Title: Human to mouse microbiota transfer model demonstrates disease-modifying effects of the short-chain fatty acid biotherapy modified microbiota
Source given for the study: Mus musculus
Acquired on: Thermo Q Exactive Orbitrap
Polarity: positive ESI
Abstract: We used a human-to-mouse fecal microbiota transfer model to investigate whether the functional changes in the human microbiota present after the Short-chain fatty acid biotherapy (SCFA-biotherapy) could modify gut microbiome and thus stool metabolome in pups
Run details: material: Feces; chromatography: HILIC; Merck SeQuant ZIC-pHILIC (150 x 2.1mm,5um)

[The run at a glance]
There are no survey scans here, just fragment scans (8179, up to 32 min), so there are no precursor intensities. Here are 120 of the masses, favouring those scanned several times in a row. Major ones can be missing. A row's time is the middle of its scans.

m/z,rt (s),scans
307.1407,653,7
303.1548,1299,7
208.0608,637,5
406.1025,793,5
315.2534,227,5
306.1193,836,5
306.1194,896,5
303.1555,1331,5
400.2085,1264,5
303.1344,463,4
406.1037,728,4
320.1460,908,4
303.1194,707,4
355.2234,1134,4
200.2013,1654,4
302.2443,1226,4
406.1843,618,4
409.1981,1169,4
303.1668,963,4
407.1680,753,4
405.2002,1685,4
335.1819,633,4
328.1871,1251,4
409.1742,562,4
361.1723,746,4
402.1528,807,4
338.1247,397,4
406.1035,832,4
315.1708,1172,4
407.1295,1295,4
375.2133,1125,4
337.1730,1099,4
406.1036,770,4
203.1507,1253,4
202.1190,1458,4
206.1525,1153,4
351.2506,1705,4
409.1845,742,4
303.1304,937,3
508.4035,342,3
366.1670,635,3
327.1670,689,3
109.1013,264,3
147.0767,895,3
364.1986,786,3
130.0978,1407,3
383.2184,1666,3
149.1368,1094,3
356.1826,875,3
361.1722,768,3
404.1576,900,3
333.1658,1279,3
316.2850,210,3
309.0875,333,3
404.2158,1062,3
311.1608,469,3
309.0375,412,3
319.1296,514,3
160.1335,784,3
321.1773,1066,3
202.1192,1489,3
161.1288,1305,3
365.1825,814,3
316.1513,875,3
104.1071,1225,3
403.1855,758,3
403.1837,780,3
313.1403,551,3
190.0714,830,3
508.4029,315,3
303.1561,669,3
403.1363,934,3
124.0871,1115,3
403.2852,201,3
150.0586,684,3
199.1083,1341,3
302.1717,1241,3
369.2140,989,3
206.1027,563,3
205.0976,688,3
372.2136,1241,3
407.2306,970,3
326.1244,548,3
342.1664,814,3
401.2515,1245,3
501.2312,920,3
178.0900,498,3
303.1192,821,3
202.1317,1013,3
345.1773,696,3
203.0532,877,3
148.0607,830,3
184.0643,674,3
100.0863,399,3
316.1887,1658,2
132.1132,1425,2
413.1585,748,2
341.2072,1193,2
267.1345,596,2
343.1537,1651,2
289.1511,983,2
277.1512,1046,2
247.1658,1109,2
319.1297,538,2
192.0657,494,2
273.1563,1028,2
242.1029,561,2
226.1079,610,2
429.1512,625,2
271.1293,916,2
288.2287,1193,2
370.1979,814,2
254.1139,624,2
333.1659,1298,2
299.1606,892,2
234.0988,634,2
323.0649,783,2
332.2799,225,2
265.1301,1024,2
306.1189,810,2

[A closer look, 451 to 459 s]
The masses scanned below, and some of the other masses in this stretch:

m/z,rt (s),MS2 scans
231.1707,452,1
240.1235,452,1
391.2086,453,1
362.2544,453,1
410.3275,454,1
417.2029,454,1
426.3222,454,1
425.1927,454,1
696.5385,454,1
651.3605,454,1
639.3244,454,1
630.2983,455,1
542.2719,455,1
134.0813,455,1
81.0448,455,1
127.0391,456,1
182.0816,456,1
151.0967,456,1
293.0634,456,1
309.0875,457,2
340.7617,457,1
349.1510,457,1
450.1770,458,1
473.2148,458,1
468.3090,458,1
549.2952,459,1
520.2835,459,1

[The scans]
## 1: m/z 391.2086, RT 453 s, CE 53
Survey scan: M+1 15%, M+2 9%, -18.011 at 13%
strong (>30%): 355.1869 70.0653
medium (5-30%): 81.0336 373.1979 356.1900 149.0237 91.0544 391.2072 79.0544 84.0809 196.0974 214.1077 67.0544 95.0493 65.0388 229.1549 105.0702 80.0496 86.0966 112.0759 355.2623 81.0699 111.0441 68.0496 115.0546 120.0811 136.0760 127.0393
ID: Ranked ion formulas (unconfirmed): C17H31N2O8+ 0.78. If right, neutral C17H30N2O8, [M+H]+. If C17H31N2O8+: fragments: 373.1979 C17H29N2O7+, 355.1869 C17H27N2O6+, 229.1549 C11H21N2O3+, 214.1077 C10H16NO4+, 196.0974 C10H14NO3+, 149.0237 C8H5O3+, 136.0760 C8H10NO+, 127.0393 C6H7O3+, 120.0811 C8H10N+, 115.0546 C9H7+, 112.0759 C6H10NO+, 111.0441 C6H7O2+, 105.0702 C8H9+, 95.0493 C6H7O+, 91.0544 C7H7+, 86.0966 C5H12N+, 84.0809 C5H10N+, 81.0699 C6H9+, 81.0336 C5H5O+, 80.0496 C5H6N+, 79.0544 C6H7+, 70.0653 C4H8N+, 68.0496 C4H6N+, 67.0544 C5H7+, 65.0388 C5H5+. Mass differences fit H2O to 373.1979, 2 H2O to 355.1869.

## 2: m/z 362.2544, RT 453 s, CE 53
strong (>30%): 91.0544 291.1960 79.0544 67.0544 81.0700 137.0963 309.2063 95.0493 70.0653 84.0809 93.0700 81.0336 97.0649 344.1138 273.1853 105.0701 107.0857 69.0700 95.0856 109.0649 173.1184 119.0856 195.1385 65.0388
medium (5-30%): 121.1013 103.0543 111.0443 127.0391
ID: Composition C18H36NO6+; not identified further. (p = 1.00).
Peak assignments: m/z 65.0388 C5H5+ | m/z 67.0544 C5H7+ | m/z 69.0700 C5H9+ | m/z 79.0544 C6H7+ | m/z 81.0336 C5H5O+ | m/z 81.0700 C6H9+ | m/z 91.0544 C7H7+ | m/z 93.0700 C7H9+ | m/z 95.0493 C6H7O+ | m/z 95.0856 C7H11+ | m/z 97.0649 C6H9O+ | m/z 103.0543 C8H7+ | m/z 105.0701 C8H9+ | m/z 107.0857 C8H11+ | m/z 109.0649 C7H9O+ | m/z 111.0443 C6H7O2+ | m/z 119.0856 C9H11+ | m/z 121.1013 C9H13+ | m/z 127.0391 C6H7O3+ | m/z 137.0963 C9H13O+ | m/z 173.1184 C9H17O3+ | m/z 195.1385 C12H19O2+ | m/z 273.1853 C18H25O2+ | m/z 291.1960 C18H27O3+ | m/z 309.2063 C18H29O4+

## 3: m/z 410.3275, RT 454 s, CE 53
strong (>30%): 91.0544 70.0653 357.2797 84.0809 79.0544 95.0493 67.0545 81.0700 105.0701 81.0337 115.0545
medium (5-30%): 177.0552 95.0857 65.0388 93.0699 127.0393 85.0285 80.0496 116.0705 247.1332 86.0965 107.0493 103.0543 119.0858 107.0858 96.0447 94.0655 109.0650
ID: Ion formula probably C24H44NO4+. (p = 0.61) The spectrum may be mixed.
Peak assignments: m/z 65.0388 C5H5+ | m/z 67.0545 C5H7+ | m/z 70.0653 C4H8N+ | m/z 79.0544 C6H7+ | m/z 80.0496 C5H6N+ | m/z 81.0337 C5H5O+ | m/z 81.0700 C6H9+ | m/z 84.0809 C5H10N+ | m/z 85.0285 C4H5O2+ | m/z 86.0965 C5H12N+ | m/z 91.0544 C7H7+ | m/z 93.0699 C7H9+ | m/z 94.0655 C6H8N+ | m/z 95.0493 C6H7O+ | m/z 95.0857 C7H11+ | m/z 96.0447 C5H6NO+ | m/z 103.0543 C8H7+ | m/z 105.0701 C8H9+ | m/z 107.0493 C7H7O+ | m/z 107.0858 C8H11+ | m/z 109.0650 C7H9O+ | m/z 115.0545 C9H7+ | m/z 116.0705 C5H10NO2+ | m/z 119.0858 C9H11+ | m/z 127.0393 C6H7O3+ | m/z 177.0552 C10H9O3+ | m/z 357.2797 C24H37O2+

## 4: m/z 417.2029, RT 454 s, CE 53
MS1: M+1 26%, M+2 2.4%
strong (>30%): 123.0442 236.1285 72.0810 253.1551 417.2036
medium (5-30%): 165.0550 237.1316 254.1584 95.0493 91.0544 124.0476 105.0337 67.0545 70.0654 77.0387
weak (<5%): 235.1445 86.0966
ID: Ion C22H29N2O6+, likely [M+H]+ of C22H28N2O6; structure open. (p = 0.97). Class: Phenols.
Chance of each structure for C22H28N2O6 [M+H]+: O=C(CCc1ccc(O)c(O)c1)NCCCCNC(=O)CCc1ccc(O)c(O)c1 (in silico) 0.20 | O=C(CCc1ccc(O)cc1O)NCCCCNC(=O)CCc1ccc(O)cc1O 0.04 | none of these 0.76
Peak assignments: m/z 67.0545 C5H7+ | m/z 70.0654 C4H8N+ | m/z 72.0810 C4H10N+ | m/z 77.0387 C6H5+ | m/z 91.0544 C7H7+ | m/z 95.0493 C6H7O+ | m/z 105.0337 C7H5O+ | m/z 123.0442 C7H7O2+ | m/z 165.0550 C9H9O3+ | m/z 235.1445 C13H19N2O2+ | m/z 236.1285 C13H18NO3+ | m/z 253.1551 C13H21N2O3+ | m/z 417.2036 C22H29N2O6+ (precursor)

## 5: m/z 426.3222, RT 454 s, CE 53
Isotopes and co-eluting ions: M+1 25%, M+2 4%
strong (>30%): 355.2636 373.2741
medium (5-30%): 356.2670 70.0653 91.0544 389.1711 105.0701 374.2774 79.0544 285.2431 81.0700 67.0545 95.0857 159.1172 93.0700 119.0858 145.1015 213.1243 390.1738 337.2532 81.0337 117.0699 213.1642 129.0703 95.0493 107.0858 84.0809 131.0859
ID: Composition C24H44NO5+; not identified further. (p = 1.00). Class: Steroids and steroid derivatives.
Peak assignments: m/z 67.0545 C5H7+ | m/z 79.0544 C6H7+ | m/z 81.0337 C5H5O+ | m/z 81.0700 C6H9+ | m/z 91.0544 C7H7+ | m/z 93.0700 C7H9+ | m/z 95.0493 C6H7O+ | m/z 95.0857 C7H11+ | m/z 105.0701 C8H9+ | m/z 107.0858 C8H11+ | m/z 117.0699 C9H9+ | m/z 119.0858 C9H11+ | m/z 129.0703 C10H9+ | m/z 131.0859 C10H11+ | m/z 145.1015 C11H13+ | m/z 159.1172 C12H15+ | m/z 213.1642 C16H21+ | m/z 285.2431 C17H33O3+ | m/z 337.2532 C24H33O+ | m/z 355.2636 C24H35O2+ | m/z 373.2741 C24H37O3+

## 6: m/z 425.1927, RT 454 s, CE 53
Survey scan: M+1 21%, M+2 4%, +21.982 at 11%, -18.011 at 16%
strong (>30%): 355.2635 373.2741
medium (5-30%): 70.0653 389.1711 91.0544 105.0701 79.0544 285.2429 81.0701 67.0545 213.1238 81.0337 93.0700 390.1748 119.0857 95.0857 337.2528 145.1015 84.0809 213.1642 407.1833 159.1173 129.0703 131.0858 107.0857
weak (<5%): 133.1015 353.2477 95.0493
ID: Ion formula probably C20H29N2O8+. The call may need more than this one scan. Some main peaks are unassigned, so the spectrum may be mixed.

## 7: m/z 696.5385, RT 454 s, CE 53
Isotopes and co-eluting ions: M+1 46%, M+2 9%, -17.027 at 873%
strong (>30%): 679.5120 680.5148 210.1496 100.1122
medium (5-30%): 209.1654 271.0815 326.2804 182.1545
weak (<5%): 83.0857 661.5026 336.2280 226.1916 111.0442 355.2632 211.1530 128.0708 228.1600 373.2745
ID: [M+NH4]+ of C36H66N6O6; a weak lead is O=C1CCCCC(=O)NCCCCCCNC(=O)CCCCC(=O)NCCCCCCNC(=O)CCCCC(=O)NCCCCCCN1 or something close to it. (p = 0.51).
Chance of each structure for C36H66N6O6 [M+NH4]+: O=C1CCCCC(=O)NCCCCCCNC(=O)CCCCC(=O)NCCCCCCNC(=O)CCCCC(=O)NCCCCCCN1 0.35 | none of these 0.65
Peak assignments: m/z 83.0857 C6H11+ | m/z 100.1122 C6H14N+ | m/z 111.0442 C6H7O2+ | m/z 182.1545 C11H20NO+ | m/z 209.1654 C12H21N2O+ | m/z 210.1496 C12H20NO2+ | m/z 226.1916 C12H24N3O+ | m/z 326.2804 C18H36N3O2+ | m/z 336.2280 C18H30N3O3+ | m/z 355.2632 C24H35O2+ | m/z 661.5026 C36H65N6O5+ | m/z 679.5120 C36H67N6O6+

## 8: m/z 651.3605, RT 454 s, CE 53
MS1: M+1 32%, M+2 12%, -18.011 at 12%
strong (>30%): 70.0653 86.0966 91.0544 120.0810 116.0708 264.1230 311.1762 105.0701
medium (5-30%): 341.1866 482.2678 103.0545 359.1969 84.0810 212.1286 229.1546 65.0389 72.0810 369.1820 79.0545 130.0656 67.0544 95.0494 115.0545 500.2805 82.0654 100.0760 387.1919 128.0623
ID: Ranked ion formulas (unconfirmed): C32H51N4O10+ 0.23. Small ions: 130.0656 C9H8N+, 120.0810 C8H10N+, 116.0708 C5H10NO2+, 115.0545 C9H7+, 105.0701 C8H9+, 103.0545 C8H7+, 100.0760 C5H10NO+, 95.0494 C6H7O+, 91.0544 C7H7+, 86.0966 C5H12N+, 84.0810 C5H10N+, 82.0654 C5H8N+, 79.0545 C6H7+, 72.0810 C4H10N+, 70.0653 C4H8N+, 67.0544 C5H7+, 65.0389 C5H5+.

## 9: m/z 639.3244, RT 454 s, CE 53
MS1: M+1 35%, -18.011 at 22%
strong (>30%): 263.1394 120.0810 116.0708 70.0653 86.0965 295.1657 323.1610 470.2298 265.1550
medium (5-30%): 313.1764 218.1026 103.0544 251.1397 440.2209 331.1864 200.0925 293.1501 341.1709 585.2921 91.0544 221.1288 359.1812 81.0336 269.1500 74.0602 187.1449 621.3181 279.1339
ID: Ion C30H47N4O11+, likely [M+H]+ of C30H46N4O11; structure open. (p = 0.94). Class: Carboxylic acids and derivatives.
Chance of each structure for C30H46N4O11 [M+H]+: CCC(C)C(NC(=O)C(NCC(=O)C(O)C(O)C(O)CO)C(C)O)C(=O)NC(Cc1ccccc1)C(=O)N1CCCC1C(=O)O (in silico) 0.22 | none of these 0.78
Peak assignments: m/z 70.0653 C4H8N+ | m/z 74.0602 C3H8NO+ | m/z 81.0336 C5H5O+ | m/z 86.0965 C5H12N+ | m/z 91.0544 C7H7+ | m/z 103.0544 C8H7+ | m/z 116.0708 C5H10NO2+ | m/z 120.0810 C8H10N+ | m/z 187.1449 C9H19N2O2+ | m/z 200.0925 C9H14NO4+ | m/z 218.1026 C9H16NO5+ | m/z 221.1288 C12H17N2O2+ | m/z 251.1397 C13H19N2O3+ | m/z 263.1394 C14H19N2O3+ | m/z 265.1550 C14H21N2O3+ | m/z 269.1500 C13H21N2O4+ | m/z 279.1339 C14H19N2O4+ | m/z 293.1501 C15H21N2O4+ | m/z 295.1657 C15H23N2O4+ | m/z 313.1764 C15H25N2O5+ | m/z 323.1610 C16H23N2O5+ | m/z 331.1864 C15H27N2O6+ | m/z 341.1709 C16H25N2O6+ | m/z 359.1812 C16H27N2O7+ | m/z 440.2209 C26H32O6+• | m/z 470.2298 C27H34O7+• | m/z 585.2921 C30H41N4O8+

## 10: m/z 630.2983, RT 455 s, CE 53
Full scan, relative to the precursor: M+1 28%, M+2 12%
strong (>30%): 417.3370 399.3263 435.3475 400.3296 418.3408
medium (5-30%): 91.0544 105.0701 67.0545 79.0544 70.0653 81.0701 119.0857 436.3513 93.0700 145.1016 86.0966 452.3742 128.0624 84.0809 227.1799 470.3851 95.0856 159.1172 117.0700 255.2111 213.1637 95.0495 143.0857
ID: Small ions: 159.1172 C12H15+, 145.1016 C11H13+, 143.0857 C11H11+, 119.0857 C9H11+, 117.0700 C9H9+, 105.0701 C8H9+, 95.0856 C7H11+, 95.0495 C6H7O+, 93.0700 C7H9+, 91.0544 C7H7+, 86.0966 C5H12N+, 84.0809 C5H10N+, 81.0701 C6H9+, 79.0544 C6H7+, 70.0653 C4H8N+, 67.0545 C5H7+.

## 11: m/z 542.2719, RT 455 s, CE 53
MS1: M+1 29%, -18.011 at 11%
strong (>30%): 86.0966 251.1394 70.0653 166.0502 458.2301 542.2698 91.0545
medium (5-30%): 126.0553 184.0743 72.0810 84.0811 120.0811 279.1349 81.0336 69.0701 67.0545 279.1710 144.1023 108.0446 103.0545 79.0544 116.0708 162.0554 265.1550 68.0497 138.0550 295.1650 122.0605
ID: Ion formula probably C25H40N3O10+. The call may need more than this one scan. (p = 0.56).
Peak assignments: m/z 67.0545 C5H7+ | m/z 68.0497 C4H6N+ | m/z 69.0701 C5H9+ | m/z 70.0653 C4H8N+ | m/z 72.0810 C4H10N+ | m/z 79.0544 C6H7+ | m/z 81.0336 C5H5O+ | m/z 84.0811 C5H10N+ | m/z 86.0966 C5H12N+ | m/z 91.0545 C7H7+ | m/z 103.0545 C8H7+ | m/z 108.0446 C6H6NO+ | m/z 116.0708 C5H10NO2+ | m/z 120.0811 C8H10N+ | m/z 122.0605 C7H8NO+ | m/z 126.0553 C6H8NO2+ | m/z 138.0550 C7H8NO2+ | m/z 144.1023 C7H14NO2+ | m/z 162.0554 C9H8NO2+ | m/z 166.0502 C8H8NO3+ | m/z 251.1394 C13H19N2O3+ | m/z 265.1550 C14H21N2O3+ | m/z 279.1349 C14H19N2O4+ | m/z 279.1710 C15H23N2O3+ | m/z 295.1650 C15H23N2O4+ | m/z 458.2301 C24H32N3O6+ | m/z 542.2698 C25H40N3O10+ (precursor)

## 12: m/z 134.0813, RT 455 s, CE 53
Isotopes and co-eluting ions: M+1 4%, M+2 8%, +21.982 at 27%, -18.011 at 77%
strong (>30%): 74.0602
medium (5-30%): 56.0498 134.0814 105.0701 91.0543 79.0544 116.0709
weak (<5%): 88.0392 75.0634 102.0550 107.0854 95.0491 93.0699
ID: Ion formula probably C5H12NO3+. The call may need more than this one scan. (p = 0.84).
Chance of each structure for C5H11NO3 [M+H]+: methyl (2S)-2-amino-4-hydroxybutanoate, COC(=O)C(N)CCO (in silico) 0.09 | methyl (2S,3S)-2-amino-3-hydroxybutanoate, COC(=O)C(N)C(C)O 0.04 | none of these 0.87
Peak assignments: m/z 56.0498 C3H6N+ | m/z 74.0602 C3H8NO+ | m/z 88.0392 C3H6NO2+ | m/z 102.0550 C4H8NO2+ | m/z 116.0709 C5H10NO2+ | m/z 134.0814 C5H12NO3+ (precursor)

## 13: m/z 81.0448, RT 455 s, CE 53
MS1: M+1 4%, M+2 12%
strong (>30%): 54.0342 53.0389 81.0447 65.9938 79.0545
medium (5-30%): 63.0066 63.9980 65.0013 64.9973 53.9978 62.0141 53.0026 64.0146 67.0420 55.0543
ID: Ion C4H5N2+, likely [M+H]+ of C4H4N2; structure open.

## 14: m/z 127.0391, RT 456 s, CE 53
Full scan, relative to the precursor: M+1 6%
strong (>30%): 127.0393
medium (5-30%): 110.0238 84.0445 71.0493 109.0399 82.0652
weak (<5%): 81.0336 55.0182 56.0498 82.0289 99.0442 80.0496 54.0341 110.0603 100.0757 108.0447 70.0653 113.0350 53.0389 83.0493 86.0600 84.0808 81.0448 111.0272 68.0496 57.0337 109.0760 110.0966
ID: Mass differences fit CO to 99.0442, CH2O2 to 81.0336, C2H2O3 to 53.0389. Small ions: 113.0350 C4H5N2O2+, 99.0442 C5H7O2+, 83.0493 C5H7O+, 82.0289 C4H4NO+, 81.0448 C4H5N2+, 81.0336 C5H5O+, 71.0493 C4H7O+, 57.0337 C3H5O+, 55.0182 C3H3O+, 54.0341 C3H4N+, 53.0389 C4H5+.

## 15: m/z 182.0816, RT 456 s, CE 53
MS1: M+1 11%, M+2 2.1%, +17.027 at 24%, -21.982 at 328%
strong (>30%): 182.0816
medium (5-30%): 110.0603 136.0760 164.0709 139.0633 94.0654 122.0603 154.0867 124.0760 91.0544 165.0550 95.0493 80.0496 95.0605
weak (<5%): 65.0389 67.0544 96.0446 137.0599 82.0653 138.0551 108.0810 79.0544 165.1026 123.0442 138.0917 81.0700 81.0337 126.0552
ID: Ion C9H12NO3+, likely [M+H]+ of C9H11NO3; structure open. (p = 0.72).
Peak assignments: m/z 65.0389 C5H5+ | m/z 67.0544 C5H7+ | m/z 79.0544 C6H7+ | m/z 80.0496 C5H6N+ | m/z 81.0337 C5H5O+ | m/z 81.0700 C6H9+ | m/z 82.0653 C5H8N+ | m/z 91.0544 C7H7+ | m/z 94.0654 C6H8N+ | m/z 95.0493 C6H7O+ | m/z 96.0446 C5H6NO+ | m/z 108.0810 C7H10N+ | m/z 110.0603 C6H8NO+ | m/z 122.0603 C7H8NO+ | m/z 123.0442 C7H7O2+ | m/z 124.0760 C7H10NO+ | m/z 126.0552 C6H8NO2+ | m/z 136.0760 C8H10NO+ | m/z 137.0599 C8H9O2+ | m/z 138.0551 C7H8NO2+ | m/z 138.0917 C8H12NO+ | m/z 139.0633 C7H9NO2+• | m/z 154.0867 C8H12NO2+ | m/z 164.0709 C9H10NO2+ | m/z 165.0550 C9H9O3+ | m/z 182.0816 C9H12NO3+ (precursor)

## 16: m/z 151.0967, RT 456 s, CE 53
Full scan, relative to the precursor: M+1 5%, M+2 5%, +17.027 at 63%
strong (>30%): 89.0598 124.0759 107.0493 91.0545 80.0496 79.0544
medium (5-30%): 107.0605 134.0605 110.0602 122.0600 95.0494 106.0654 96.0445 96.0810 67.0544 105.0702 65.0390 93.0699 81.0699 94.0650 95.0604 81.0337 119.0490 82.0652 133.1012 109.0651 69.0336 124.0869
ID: Composition C6H15O4+; not identified further. Some main peaks are unassigned, so the spectrum may be mixed.

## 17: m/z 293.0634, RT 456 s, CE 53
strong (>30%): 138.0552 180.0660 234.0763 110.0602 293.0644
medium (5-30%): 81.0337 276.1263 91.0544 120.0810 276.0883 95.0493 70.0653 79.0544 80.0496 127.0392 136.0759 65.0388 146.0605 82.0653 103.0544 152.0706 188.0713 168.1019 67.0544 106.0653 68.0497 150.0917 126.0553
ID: Small ions: 138.0552 C7H8NO2+, 127.0392 C6H7O3+, 126.0553 C6H8NO2+, 110.0602 C6H8NO+, 106.0653 C7H8N+, 103.0544 C8H7+, 95.0493 C6H7O+, 91.0544 C7H7+, 82.0653 C5H8N+, 81.0337 C5H5O+, 80.0496 C5H6N+, 79.0544 C6H7+, 70.0653 C4H8N+, 68.0497 C4H6N+, 67.0544 C5H7+, 65.0388 C5H5+. The spectrum may be mixed.

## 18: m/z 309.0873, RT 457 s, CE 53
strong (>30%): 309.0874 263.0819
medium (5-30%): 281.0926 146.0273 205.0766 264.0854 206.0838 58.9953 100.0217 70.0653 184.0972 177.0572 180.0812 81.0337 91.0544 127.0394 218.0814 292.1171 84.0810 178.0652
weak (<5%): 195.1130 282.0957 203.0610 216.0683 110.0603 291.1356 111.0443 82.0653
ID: Ion C17H13N2O4+, likely [M+H]+ of C17H12N2O4; structure open. (p = 0.91).
Chance of each structure for C17H12N2O4 [M+H]+: Flazin, O=C(O)c1cc2c([nH]c3ccccc32)c(-c2ccc(CO)o2)n1 0.12 | none of these 0.88
Peak assignments: m/z 81.0337 C5H5O+ | m/z 91.0544 C7H7+ | m/z 127.0394 C6H7O3+ | m/z 178.0652 C13H8N+ | m/z 180.0812 C13H10N+ | m/z 205.0766 C14H9N2+ | m/z 206.0838 C14H10N2+• | m/z 263.0819 C16H11N2O2+ | m/z 281.0926 C16H13N2O3+ | m/z 309.0874 C17H13N2O4+ (precursor)

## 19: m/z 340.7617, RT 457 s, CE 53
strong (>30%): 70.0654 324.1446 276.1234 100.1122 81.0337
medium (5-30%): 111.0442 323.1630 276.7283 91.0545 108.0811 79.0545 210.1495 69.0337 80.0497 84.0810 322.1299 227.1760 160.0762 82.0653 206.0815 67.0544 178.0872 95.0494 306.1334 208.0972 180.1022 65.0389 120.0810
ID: Small ions: 120.0810 C8H10N+, 111.0442 C6H7O2+, 108.0811 C7H10N+, 100.1122 C6H14N+, 95.0494 C6H7O+, 91.0545 C7H7+, 84.0810 C5H10N+, 82.0653 C5H8N+, 81.0337 C5H5O+, 80.0497 C5H6N+, 79.0545 C6H7+, 70.0654 C4H8N+, 69.0337 C4H5O+, 67.0544 C5H7+, 65.0389 C5H5+. The spectrum may be mixed.

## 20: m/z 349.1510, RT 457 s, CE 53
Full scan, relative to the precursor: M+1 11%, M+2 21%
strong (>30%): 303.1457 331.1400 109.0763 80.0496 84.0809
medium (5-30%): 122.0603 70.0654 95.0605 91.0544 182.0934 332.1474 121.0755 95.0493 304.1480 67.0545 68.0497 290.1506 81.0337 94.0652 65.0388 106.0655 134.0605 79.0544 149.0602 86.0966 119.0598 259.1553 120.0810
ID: Ranked ion formulas (unconfirmed): C16H21N4O5+ 0.88. If right, neutral C16H20N4O5, [M+H]+. If C16H21N4O5+: assigned product ions: 331.1400 C16H19N4O4+, 303.1457 C15H19N4O3+, 290.1506 C15H20N3O3+, 259.1553 C14H19N4O+, 182.0934 C8H12N3O2+, 149.0602 C9H9O2+, 134.0605 C8H8NO+, 122.0603 C7H8NO+, 121.0755 C7H9N2+, 120.0810 C8H10N+, 119.0598 C7H7N2+, 109.0763 C6H9N2+, 106.0655 C7H8N+, 95.0605 C5H7N2+, 95.0493 C6H7O+, 94.0652 C6H8N+, 91.0544 C7H7+, 86.0966 C5H12N+, 84.0809 C5H10N+, 81.0337 C5H5O+, 80.0496 C5H6N+, 79.0544 C6H7+, 70.0654 C4H8N+, 68.0497 C4H6N+, 67.0545 C5H7+, 65.0388 C5H5+. Mass differences fit H2O to 331.1400, CH2O2 to 303.1457.

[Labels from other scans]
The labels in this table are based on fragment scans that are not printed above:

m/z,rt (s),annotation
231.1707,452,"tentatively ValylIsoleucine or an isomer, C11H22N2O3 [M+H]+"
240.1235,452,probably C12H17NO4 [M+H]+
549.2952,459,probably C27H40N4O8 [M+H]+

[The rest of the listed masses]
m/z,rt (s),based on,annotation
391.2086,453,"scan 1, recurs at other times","no label (perhaps background, or a peak's tail)"
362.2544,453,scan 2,C18H36NO6+
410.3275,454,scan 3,tentatively C24H44NO4+ (the spectrum may be mixed)
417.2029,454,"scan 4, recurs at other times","probably C22H28N2O6 [M+H]+ (perhaps background, or a peak's tail)"
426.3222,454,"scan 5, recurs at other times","C24H44NO5+ (perhaps background, or a peak's tail)"
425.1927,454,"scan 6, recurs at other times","tentatively C20H29N2O8+ (the spectrum may be mixed) (perhaps background, or a peak's tail)"
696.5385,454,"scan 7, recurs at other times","tentatively O=C1CCCCC(=O)NCCCCCCNC(=O)CCCCC(=O)NCCCCCCNC(=O)CCCCC(=O)NCCCCCCN1 or an isomer, C36H66N6O6 [M+NH4]+, usually a lab contaminant (perhaps background, or a peak's tail)"
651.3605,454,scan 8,no label
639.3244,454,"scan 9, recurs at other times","probably C30H46N4O11 [M+H]+ (perhaps background, or a peak's tail)"
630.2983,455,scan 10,no label
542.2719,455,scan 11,tentatively C25H40N3O10+
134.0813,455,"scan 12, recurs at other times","tentatively C5H12NO3+ (perhaps background, or a peak's tail)"
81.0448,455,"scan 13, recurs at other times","probably C4H4N2 [M+H]+ (perhaps background, or a peak's tail)"
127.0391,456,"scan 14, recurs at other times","no label (perhaps background, or a peak's tail)"
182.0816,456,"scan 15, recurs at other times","probably C9H11NO3 [M+H]+ (perhaps background, or a peak's tail)"
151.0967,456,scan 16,probably C6H15O4+ (the spectrum may be mixed)
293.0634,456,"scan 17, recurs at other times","no label (perhaps background, or a peak's tail)"
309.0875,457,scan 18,probably C17H12N2O4 [M+H]+
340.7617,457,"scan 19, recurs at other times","no label (perhaps background, or a peak's tail)"
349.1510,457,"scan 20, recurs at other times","no label (perhaps background, or a peak's tail)"
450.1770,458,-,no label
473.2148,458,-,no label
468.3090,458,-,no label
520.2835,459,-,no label